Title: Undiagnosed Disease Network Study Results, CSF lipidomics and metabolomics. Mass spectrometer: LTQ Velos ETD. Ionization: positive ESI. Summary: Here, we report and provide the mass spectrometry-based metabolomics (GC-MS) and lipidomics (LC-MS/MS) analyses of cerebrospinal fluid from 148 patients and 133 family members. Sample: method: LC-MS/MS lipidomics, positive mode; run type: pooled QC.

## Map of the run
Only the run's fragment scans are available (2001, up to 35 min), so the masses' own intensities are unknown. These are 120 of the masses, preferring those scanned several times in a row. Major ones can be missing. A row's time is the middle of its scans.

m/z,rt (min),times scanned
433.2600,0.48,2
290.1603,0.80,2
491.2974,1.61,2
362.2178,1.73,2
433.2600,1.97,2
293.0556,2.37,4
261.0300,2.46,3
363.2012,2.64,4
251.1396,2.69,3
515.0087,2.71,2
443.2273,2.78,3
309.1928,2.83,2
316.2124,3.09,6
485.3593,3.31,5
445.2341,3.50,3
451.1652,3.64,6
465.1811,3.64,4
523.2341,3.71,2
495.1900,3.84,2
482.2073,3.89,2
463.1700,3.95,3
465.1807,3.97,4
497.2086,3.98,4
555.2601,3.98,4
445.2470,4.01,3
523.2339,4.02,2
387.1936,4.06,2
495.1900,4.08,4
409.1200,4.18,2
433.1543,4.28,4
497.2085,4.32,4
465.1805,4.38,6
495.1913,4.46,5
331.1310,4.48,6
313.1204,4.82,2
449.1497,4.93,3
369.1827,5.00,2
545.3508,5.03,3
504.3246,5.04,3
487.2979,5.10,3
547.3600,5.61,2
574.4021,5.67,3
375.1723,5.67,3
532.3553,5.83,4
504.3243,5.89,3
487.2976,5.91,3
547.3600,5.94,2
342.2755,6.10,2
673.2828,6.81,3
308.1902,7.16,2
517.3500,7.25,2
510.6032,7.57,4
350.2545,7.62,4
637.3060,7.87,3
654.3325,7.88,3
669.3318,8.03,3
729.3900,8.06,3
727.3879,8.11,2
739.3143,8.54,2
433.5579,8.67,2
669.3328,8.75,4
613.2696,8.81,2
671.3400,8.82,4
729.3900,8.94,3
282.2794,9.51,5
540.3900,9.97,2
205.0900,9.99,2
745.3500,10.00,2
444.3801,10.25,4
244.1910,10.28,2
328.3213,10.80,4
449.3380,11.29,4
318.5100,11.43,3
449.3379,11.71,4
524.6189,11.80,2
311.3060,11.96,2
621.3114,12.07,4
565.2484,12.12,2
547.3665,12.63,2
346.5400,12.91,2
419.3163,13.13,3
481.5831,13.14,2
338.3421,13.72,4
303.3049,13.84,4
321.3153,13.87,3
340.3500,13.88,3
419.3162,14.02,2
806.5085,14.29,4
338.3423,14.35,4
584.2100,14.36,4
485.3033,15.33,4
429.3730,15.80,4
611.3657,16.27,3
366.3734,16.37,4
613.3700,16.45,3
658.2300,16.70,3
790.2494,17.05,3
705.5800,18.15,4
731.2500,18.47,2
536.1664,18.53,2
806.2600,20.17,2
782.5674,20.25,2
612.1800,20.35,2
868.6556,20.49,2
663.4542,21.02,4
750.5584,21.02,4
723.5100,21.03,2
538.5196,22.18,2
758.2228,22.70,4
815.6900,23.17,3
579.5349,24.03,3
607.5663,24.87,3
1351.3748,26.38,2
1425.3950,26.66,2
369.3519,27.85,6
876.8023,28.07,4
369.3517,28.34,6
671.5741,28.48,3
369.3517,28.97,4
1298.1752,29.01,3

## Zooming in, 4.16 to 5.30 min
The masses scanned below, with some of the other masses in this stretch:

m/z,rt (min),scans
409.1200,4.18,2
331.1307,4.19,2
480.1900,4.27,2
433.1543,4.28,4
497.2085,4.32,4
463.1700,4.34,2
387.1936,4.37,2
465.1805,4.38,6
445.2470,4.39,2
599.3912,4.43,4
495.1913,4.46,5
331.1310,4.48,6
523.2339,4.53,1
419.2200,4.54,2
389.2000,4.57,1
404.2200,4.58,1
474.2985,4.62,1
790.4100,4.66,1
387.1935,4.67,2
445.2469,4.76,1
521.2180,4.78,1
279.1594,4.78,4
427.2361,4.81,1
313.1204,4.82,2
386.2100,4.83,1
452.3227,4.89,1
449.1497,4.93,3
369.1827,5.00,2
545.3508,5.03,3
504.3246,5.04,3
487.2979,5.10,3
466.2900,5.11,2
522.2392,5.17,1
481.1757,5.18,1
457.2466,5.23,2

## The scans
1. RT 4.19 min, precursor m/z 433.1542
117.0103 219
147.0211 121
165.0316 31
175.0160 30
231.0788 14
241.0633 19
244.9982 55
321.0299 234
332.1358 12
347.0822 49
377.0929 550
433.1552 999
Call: Best ion formula, uncertain: C19H31O7P2+.
Assigned peaks: m/z 147.0211 C5H8O3P+; m/z 165.0316 C5H10O4P+; m/z 175.0160 C6H8O4P+; m/z 244.9982 C5H11O7P2+; m/z 321.0299 C11H15O7P2+; m/z 347.0822 C14H21O6P2+; m/z 377.0929 C15H23O7P2+; m/z 433.1552 C19H31O7P2+ precursor
Chance of each structure for C19H30O7P2 [M+H]+: CC(C)(C)c1ccc(OP2(=O)OCC3(COP(=O)(O)C3)CO2)c(C(C)(C)C)c1 (in silico) 0.16; something else 0.84

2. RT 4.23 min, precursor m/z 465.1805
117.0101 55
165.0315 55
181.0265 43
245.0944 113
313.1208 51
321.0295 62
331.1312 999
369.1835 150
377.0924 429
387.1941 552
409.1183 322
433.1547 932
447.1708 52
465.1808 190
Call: Neutral losses: CH4O to 433.1547, C4H8 to 409.1183. Formula candidates: C20H35O8P2+, score 0.67. Top candidate: [M+H]+ of C20H34O8P2. Assuming C20H35O8P2+: peaks explained: 447.1708 C20H33O7P2+, 433.1547 C19H31O7P2+, 409.1183 C16H27O8P2+, 377.0924 C15H23O7P2+, 369.1835 C19H30O5P+, 321.0295 C11H15O7P2+, 313.1208 C15H22O5P+, 245.0944 C11H18O4P+, 181.0265 C5H10O5P+, 165.0315 C5H10O4P+. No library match.

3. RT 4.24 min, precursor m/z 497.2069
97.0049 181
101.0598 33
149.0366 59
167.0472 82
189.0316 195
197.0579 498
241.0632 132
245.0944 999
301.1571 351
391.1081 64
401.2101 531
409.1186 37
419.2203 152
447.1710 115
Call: Best ion formula, uncertain: C21H39O9P2+.
Assigned peaks: m/z 97.0049 CH6O3P+; m/z 149.0366 C5H10O3P+; m/z 167.0472 C5H12O4P+; m/z 189.0316 C7H10O4P+; m/z 197.0579 C6H14O5P+; m/z 241.0632 C11H14O4P+; m/z 245.0944 C11H18O4P+; m/z 301.1571 C15H26O4P+; m/z 401.2101 C20H34O6P+; m/z 447.1710 C20H33O7P2+

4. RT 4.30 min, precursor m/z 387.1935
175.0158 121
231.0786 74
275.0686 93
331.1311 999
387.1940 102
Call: Neutral losses: C4H8 to 331.1311. Formula candidates: C19H32O6P+, score 0.57; C24H28NaO3+, score 0.09. Assuming C19H32O6P+: peaks explained: 331.1311 C15H24O6P+, 275.0686 C11H16O6P+, 231.0786 C10H16O4P+, 175.0158 C6H8O4P+. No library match.

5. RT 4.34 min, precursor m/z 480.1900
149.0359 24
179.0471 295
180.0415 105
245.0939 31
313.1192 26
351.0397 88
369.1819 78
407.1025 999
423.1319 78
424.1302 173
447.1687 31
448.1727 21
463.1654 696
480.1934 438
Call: Formula candidates: C27H27N3NaO4+, score 0.48; C23H31ClN3O6+, score 0.13. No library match.

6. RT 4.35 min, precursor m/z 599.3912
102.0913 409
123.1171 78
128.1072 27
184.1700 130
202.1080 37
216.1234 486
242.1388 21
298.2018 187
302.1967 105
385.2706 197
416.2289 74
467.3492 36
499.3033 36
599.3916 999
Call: Formula candidates: C31H55N2O9+, score 0.55. Assuming C31H55N2O9+: fragment formulas: 499.3033 C25H43N2O8+, 467.3492 C26H47N2O5+, 416.2289 C20H34NO8+, 385.2706 C20H37N2O5+, 302.1967 C15H28NO5+, 298.2018 C16H28NO4+, 242.1388 C12H20NO4+, 216.1234 C10H18NO4+, 202.1080 C9H16NO4+, 184.1700 C11H22NO+, 128.1072 C7H14NO+, 123.1171 C9H15+, 102.0913 C5H12NO+. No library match.

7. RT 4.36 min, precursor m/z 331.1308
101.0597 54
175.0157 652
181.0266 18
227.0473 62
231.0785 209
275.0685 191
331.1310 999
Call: Best ion formula, uncertain: C15H24O6P+.
Assigned peaks: m/z 101.0597 C5H9O2+; m/z 175.0157 C6H8O4P+; m/z 227.0473 C10H12O4P+; m/z 231.0785 C10H16O4P+; m/z 275.0685 C11H16O6P+; m/z 331.1310 C15H24O6P+ precursor
Chance of each structure for C15H23O6P [M+H]+: CCCCOP(=O)(OCC1(CO)COC1)Oc1ccccc1 (in silico) 0.15; something else 0.85

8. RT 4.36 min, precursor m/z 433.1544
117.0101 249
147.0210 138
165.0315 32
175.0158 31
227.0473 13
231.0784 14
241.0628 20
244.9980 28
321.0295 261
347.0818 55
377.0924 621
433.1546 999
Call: Best ion formula, uncertain: C19H31O7P2+.
Assigned peaks: m/z 147.0210 C5H8O3P+; m/z 165.0315 C5H10O4P+; m/z 175.0158 C6H8O4P+; m/z 244.9980 C5H11O7P2+; m/z 321.0295 C11H15O7P2+; m/z 347.0818 C14H21O6P2+; m/z 377.0924 C15H23O7P2+; m/z 433.1546 C19H31O7P2+ precursor
Chance of each structure for C19H30O7P2 [M+H]+: CC(C)(C)c1ccc(OP2(=O)OCC3(COP(=O)(O)C3)CO2)c(C(C)(C)C)c1 (in silico) 0.16; something else 0.84

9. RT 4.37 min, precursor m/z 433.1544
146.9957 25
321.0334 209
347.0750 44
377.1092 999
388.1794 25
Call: Formula candidates: C28H21N2O3+, score 0.11. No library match.

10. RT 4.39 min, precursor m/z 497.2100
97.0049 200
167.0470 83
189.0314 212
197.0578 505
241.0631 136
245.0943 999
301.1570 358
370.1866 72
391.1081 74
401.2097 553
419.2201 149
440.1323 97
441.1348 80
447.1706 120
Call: Best ion formula, uncertain: C21H39O9P2+.
Assigned peaks: m/z 97.0049 CH6O3P+; m/z 167.0470 C5H12O4P+; m/z 189.0314 C7H10O4P+; m/z 197.0578 C6H14O5P+; m/z 241.0631 C11H14O4P+; m/z 245.0943 C11H18O4P+; m/z 301.1570 C15H26O4P+; m/z 401.2097 C20H34O6P+; m/z 447.1706 C20H33O7P2+

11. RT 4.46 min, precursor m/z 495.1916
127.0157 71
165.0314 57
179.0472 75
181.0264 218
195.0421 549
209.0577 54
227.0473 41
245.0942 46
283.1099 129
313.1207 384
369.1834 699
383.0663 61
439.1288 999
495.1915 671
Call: Neutral losses: C4H8 to 439.1288. Formula candidates: C21H37O9P2+, score 0.82. Top candidate: [M+H]+ of C21H36O9P2. Assuming C21H37O9P2+: assigned ions: 439.1288 C17H29O9P2+, 383.0663 C13H21O9P2+, 369.1834 C19H30O5P+, 313.1207 C15H22O5P+, 283.1099 C14H20O4P+, 245.0942 C11H18O4P+, 227.0473 C10H12O4P+, 209.0577 C7H14O5P+, 195.0421 C6H12O5P+, 181.0264 C5H10O5P+, 179.0472 C6H12O4P+, 165.0314 C5H10O4P+, 127.0157 C2H8O4P+. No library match.

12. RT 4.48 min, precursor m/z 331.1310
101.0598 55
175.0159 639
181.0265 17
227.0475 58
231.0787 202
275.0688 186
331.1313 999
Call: Best ion formula, uncertain: C15H24O6P+.
Assigned peaks: m/z 101.0598 C5H9O2+; m/z 175.0159 C6H8O4P+; m/z 227.0475 C10H12O4P+; m/z 231.0787 C10H16O4P+; m/z 275.0688 C11H16O6P+; m/z 331.1313 C15H24O6P+ precursor
Chance of each structure for C15H23O6P [M+H]+: CCCCOP(=O)(OCC1(CO)COC1)Oc1ccccc1 (in silico) 0.15; something else 0.85

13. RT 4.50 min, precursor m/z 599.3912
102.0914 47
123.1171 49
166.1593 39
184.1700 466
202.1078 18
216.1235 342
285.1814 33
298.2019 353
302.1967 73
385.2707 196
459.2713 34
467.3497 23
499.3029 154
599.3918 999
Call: Formula candidates: C31H55N2O9+, score 0.55. Assuming C31H55N2O9+: assigned product ions: 499.3029 C25H43N2O8+, 467.3497 C26H47N2O5+, 459.2713 C22H39N2O8+, 385.2707 C20H37N2O5+, 302.1967 C15H28NO5+, 298.2019 C16H28NO4+, 285.1814 C14H25N2O4+, 216.1235 C10H18NO4+, 184.1700 C11H22NO+, 166.1593 C11H20N+, 123.1171 C9H15+, 102.0914 C5H12NO+. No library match.

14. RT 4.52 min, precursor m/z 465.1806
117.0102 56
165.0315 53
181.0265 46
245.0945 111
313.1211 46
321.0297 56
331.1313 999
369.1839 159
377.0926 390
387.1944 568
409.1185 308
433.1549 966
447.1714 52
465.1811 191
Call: Neutral losses: CH4O to 433.1549, C4H8 to 409.1185. Formula candidates: C20H35O8P2+, score 0.65. Top candidate: [M+H]+ of C20H34O8P2. Assuming C20H35O8P2+: assigned product ions: 447.1714 C20H33O7P2+, 433.1549 C19H31O7P2+, 409.1185 C16H27O8P2+, 377.0926 C15H23O7P2+, 369.1839 C19H30O5P+, 321.0297 C11H15O7P2+, 313.1211 C15H22O5P+, 245.0945 C11H18O4P+, 181.0265 C5H10O5P+, 165.0315 C5H10O4P+. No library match.

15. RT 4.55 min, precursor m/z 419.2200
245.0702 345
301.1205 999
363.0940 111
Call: Best ion formula, uncertain: C25H32NaO4+.
Assigned peaks: m/z 301.1205 C19H18NaO2+

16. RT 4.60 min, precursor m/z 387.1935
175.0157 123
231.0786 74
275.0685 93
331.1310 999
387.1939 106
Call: Best ion formula, uncertain: C22H23N6O+. Another ion of the same compound would help confirm this.
Assigned peaks: m/z 331.1310 C18H15N6O+; m/z 387.1939 C22H23N6O+ precursor

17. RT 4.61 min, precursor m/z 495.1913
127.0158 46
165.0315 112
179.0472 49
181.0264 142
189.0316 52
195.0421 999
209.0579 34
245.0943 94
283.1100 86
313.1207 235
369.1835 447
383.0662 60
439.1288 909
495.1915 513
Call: Neutral losses: C4H8 to 439.1288. Formula candidates: C21H37O9P2+, score 0.82. Top candidate: [M+H]+ of C21H36O9P2. Assuming C21H37O9P2+: fragments: 439.1288 C17H29O9P2+, 383.0662 C13H21O9P2+, 369.1835 C19H30O5P+, 313.1207 C15H22O5P+, 283.1100 C14H20O4P+, 245.0943 C11H18O4P+, 195.0421 C6H12O5P+, 189.0316 C7H10O4P+, 181.0264 C5H10O5P+, 179.0472 C6H12O4P+, 165.0315 C5H10O4P+, 127.0158 C2H8O4P+. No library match.

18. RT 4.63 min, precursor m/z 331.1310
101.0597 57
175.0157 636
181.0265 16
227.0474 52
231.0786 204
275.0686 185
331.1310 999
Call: Best ion formula, uncertain: C15H24O6P+.
Assigned peaks: m/z 101.0597 C5H9O2+; m/z 175.0157 C6H8O4P+; m/z 227.0474 C10H12O4P+; m/z 231.0786 C10H16O4P+; m/z 275.0686 C11H16O6P+; m/z 331.1310 C15H24O6P+ precursor
Chance of each structure for C15H23O6P [M+H]+: CCCCOP(=O)(OCC1(CO)COC1)Oc1ccccc1 (in silico) 0.15; something else 0.85

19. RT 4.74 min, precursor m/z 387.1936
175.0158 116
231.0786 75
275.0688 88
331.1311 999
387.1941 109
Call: Neutral losses: C4H8 to 331.1311. Formula candidates: C19H32O6P+, score 0.58; C24H28NaO3+, score 0.09. Assuming C19H32O6P+: assigned ions: 331.1311 C15H24O6P+, 275.0688 C11H16O6P+, 231.0786 C10H16O4P+, 175.0158 C6H8O4P+. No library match.

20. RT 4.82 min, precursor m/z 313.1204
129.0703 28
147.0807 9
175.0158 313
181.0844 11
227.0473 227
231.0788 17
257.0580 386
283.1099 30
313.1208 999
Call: Neutral losses: C4H8 to 257.0580. Formula candidates: C15H22O5P+, score 0.73; C20H18NaO2+, score 0.16. Top candidate: [M+H]+ of C15H21O5P. Assuming C15H22O5P+: fragments: 283.1099 C14H20O4P+, 257.0580 C11H14O5P+, 231.0788 C10H16O4P+, 227.0473 C10H12O4P+, 175.0158 C6H8O4P+, 129.0703 C10H9+. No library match.

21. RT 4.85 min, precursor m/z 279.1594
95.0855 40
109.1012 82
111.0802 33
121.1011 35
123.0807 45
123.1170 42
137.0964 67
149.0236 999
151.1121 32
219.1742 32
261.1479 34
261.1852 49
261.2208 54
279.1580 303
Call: C16H23O4+; most likely C16H22O4 as [M+H]+. No structure assigned. Class: Benzene and substituted derivatives.
Assigned peaks: m/z 95.0855 C7H11+; m/z 109.1012 C8H13+; m/z 123.0807 C8H11O+; m/z 123.1170 C9H15+; m/z 137.0964 C9H13O+; m/z 149.0236 C8H5O3+; m/z 279.1580 C16H23O4+ precursor

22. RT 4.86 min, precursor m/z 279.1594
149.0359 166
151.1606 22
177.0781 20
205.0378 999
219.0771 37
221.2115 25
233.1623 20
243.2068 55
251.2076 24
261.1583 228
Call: Composition C16H23O4+; not identified further. A better scan would help confirm this. Some main peaks are unassigned, so the spectrum may be mixed.

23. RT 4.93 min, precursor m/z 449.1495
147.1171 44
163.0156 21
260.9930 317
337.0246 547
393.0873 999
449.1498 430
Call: Neutral losses: C4H8 to 393.0873. Formula candidates: C19H31O8P2+, score 0.50; C24H27NaO5P+, score 0.13. Top candidate: [M+H]+ of C19H30O8P2. Assuming C19H31O8P2+: assigned ions: 393.0873 C15H23O8P2+, 337.0246 C11H15O8P2+, 260.9930 C5H11O8P2+, 147.1171 C11H15+. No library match.

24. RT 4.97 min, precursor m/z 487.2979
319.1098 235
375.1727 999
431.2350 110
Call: [M+H]+ of C29H43O4P; best candidate, uncertain: CC(C)(C)c1cc2c(c(C(C)(C)C)c1)OP(=O)(O)Oc1c(cc(C(C)(C)C)cc1C(C)(C)C)C2. Class: Organic phosphoric acids and derivatives.
Assigned peaks: m/z 319.1098 C17H20O4P+; m/z 375.1727 C21H28O4P+; m/z 431.2350 C25H36O4P+
Chance of each structure for C29H43O4P [M+H]+: CC(C)(C)c1cc2c(c(C(C)(C)C)c1)OP(=O)(O)Oc1c(cc(C(C)(C)C)cc1C(C)(C)C)C2 0.54; CC(C)(C)c1ccc2c(C(C)(C)C)c1Cc1c(C(C)(C)C)ccc(c1C(C)(C)C)OP(=O)(O)O2 0.04; COP1(=O)Oc2c(cc(C(C)(C)C)cc2C(C)(C)C)-c2cc(C(C)(C)C)cc(C(C)(C)C)c2O1 0.04; CC(C)(C)c1cc2c(c(C(C)(C)C)c1)Cc1c(cc(C(C)(C)C)cc1C(C)(C)C)OP(=O)(O)O2 0.04; something else 0.34

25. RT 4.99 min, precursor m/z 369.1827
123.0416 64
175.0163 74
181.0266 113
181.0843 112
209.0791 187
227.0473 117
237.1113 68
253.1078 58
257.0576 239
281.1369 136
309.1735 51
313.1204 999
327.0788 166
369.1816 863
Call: Best ion formula, uncertain: C21H25N2O4+. A better scan would help confirm this.

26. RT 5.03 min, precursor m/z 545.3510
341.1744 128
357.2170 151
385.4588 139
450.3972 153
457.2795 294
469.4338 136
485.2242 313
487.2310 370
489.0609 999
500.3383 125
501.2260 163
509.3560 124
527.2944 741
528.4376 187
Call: Best ion formula, uncertain: C31H50N2O4P+. Another ion of the same compound would help confirm this. Some main peaks are unassigned, so the spectrum may be mixed.

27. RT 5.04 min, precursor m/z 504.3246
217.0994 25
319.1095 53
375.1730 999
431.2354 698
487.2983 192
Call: Comes out with scan 24, and together they fit one molecule, C29H43O4P, as [M+H]+ there and [M+NH4]+ here. So this ion is probably C29H47NO4P+.
Assigned peaks: m/z 319.1095 C17H20O4P+; m/z 375.1730 C21H28O4P+; m/z 431.2354 C25H36O4P+; m/z 487.2983 C29H44O4P+
Chance of each structure for C29H43O4P [M+NH4]+: CC(C)(C)c1cc2c(c(C(C)(C)C)c1)OP(=O)(O)Oc1c(cc(C(C)(C)C)cc1C(C)(C)C)C2 0.47; something else 0.53

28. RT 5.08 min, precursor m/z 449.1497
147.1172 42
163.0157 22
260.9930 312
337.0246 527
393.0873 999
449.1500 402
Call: Neutral losses: C4H8 to 393.0873. Formula candidates: C19H31O8P2+, score 0.45; C24H27NaO5P+, score 0.10. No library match.

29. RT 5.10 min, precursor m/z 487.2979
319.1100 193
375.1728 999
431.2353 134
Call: [M+H]+ of C29H43O4P; best candidate, uncertain: CC(C)(C)c1cc2c(c(C(C)(C)C)c1)OP(=O)(O)Oc1c(cc(C(C)(C)C)cc1C(C)(C)C)C2.
Assigned peaks: m/z 319.1100 C17H20O4P+; m/z 375.1728 C21H28O4P+; m/z 431.2353 C25H36O4P+
Chance of each structure for C29H43O4P [M+H]+: CC(C)(C)c1cc2c(c(C(C)(C)C)c1)OP(=O)(O)Oc1c(cc(C(C)(C)C)cc1C(C)(C)C)C2 0.54; CC(C)(C)c1ccc2c(C(C)(C)C)c1Cc1c(C(C)(C)C)ccc(c1C(C)(C)C)OP(=O)(O)O2 0.04; COP1(=O)Oc2c(cc(C(C)(C)C)cc2C(C)(C)C)-c2cc(C(C)(C)C)cc(C(C)(C)C)c2O1 0.04; CC(C)(C)c1cc2c(c(C(C)(C)C)c1)Cc1c(cc(C(C)(C)C)cc1C(C)(C)C)OP(=O)(O)O2 0.04; something else 0.34

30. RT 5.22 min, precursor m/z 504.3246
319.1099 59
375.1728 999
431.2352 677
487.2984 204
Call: This mass peaks at the same time as that of scan 24, and together they fit one molecule, C29H43O4P, as [M+H]+ there and [M+NH4]+ here. So this ion is probably C29H47NO4P+.
Assigned peaks: m/z 319.1099 C17H20O4P+; m/z 375.1728 C21H28O4P+; m/z 431.2352 C25H36O4P+; m/z 487.2984 C29H44O4P+
Chance of each structure for C29H43O4P [M+NH4]+: CC(C)(C)c1cc2c(c(C(C)(C)C)c1)OP(=O)(O)Oc1c(cc(C(C)(C)C)cc1C(C)(C)C)C2 0.47; something else 0.53

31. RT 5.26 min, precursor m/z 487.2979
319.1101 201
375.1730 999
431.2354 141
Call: [M+H]+ of C29H43O4P; best candidate, uncertain: CC(C)(C)c1cc2c(c(C(C)(C)C)c1)OP(=O)(O)Oc1c(cc(C(C)(C)C)cc1C(C)(C)C)C2. Class: Organic phosphoric acids and derivatives.
Assigned peaks: m/z 319.1101 C17H20O4P+; m/z 375.1730 C21H28O4P+; m/z 431.2354 C25H36O4P+
Chance of each structure for C29H43O4P [M+H]+: CC(C)(C)c1cc2c(c(C(C)(C)C)c1)OP(=O)(O)Oc1c(cc(C(C)(C)C)cc1C(C)(C)C)C2 0.54; CC(C)(C)c1ccc2c(C(C)(C)C)c1Cc1c(C(C)(C)C)ccc(c1C(C)(C)C)OP(=O)(O)O2 0.04; COP1(=O)Oc2c(cc(C(C)(C)C)cc2C(C)(C)C)-c2cc(C(C)(C)C)cc(C(C)(C)C)c2O1 0.04; CC(C)(C)c1cc2c(c(C(C)(C)C)c1)Cc1c(cc(C(C)(C)C)cc1C(C)(C)C)OP(=O)(O)O2 0.04; something else 0.34

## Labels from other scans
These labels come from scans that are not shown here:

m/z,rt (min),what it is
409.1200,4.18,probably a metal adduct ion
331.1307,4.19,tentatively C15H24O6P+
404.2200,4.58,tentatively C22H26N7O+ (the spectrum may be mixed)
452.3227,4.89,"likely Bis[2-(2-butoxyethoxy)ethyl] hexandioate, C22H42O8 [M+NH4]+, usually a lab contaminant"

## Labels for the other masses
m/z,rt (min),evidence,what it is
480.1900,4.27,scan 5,unknown
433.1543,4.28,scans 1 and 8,tentatively C19H31O7P2+
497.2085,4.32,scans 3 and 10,tentatively C21H39O9P2+
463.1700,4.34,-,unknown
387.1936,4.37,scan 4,unknown
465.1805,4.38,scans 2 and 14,unknown
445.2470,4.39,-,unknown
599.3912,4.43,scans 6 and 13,unknown
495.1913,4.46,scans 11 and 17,unknown
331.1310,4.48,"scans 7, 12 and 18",tentatively C15H24O6P+
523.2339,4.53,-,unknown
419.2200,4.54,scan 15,tentatively C25H32NaO4+
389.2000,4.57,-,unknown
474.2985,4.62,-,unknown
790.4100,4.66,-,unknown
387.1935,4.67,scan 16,tentatively C22H23N6O+
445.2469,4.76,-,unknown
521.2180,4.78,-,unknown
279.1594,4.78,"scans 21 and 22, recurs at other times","probably C16H22O4 [M+H]+ (perhaps background, or a peak's tail)"
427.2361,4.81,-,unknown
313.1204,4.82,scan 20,unknown
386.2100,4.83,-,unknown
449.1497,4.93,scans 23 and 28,unknown
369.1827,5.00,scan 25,tentatively C21H25N2O4+
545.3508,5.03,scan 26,tentatively C31H50N2O4P+ (the spectrum may be mixed)
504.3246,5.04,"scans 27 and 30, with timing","probably [M+NH4]+ of the molecule that gives 487.2979 (C29H43O4P), usually a lab contaminant"
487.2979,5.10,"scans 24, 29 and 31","tentatively CC(C)(C)c1cc2c(c(C(C)(C)C)c1)OP(=O)(O)Oc1c(cc(C(C)(C)C)cc1C(C)(C)C)C2, C29H43O4P [M+H]+, usually a lab contaminant"
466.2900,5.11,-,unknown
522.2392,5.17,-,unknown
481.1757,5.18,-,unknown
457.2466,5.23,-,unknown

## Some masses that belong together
- At 5.10 min, 2 masses probably come from one molecule, tentatively CC(C)(C)c1cc2c(c(C(C)(C)C)c1)OP(=O)(O)Oc1c(cc(C(C)(C)C)cc1C(C)(C)C)C2 (C29H43O4P), usually a lab contaminant: 487.2979 [M+H]+ and 504.3246 [M+NH4]+.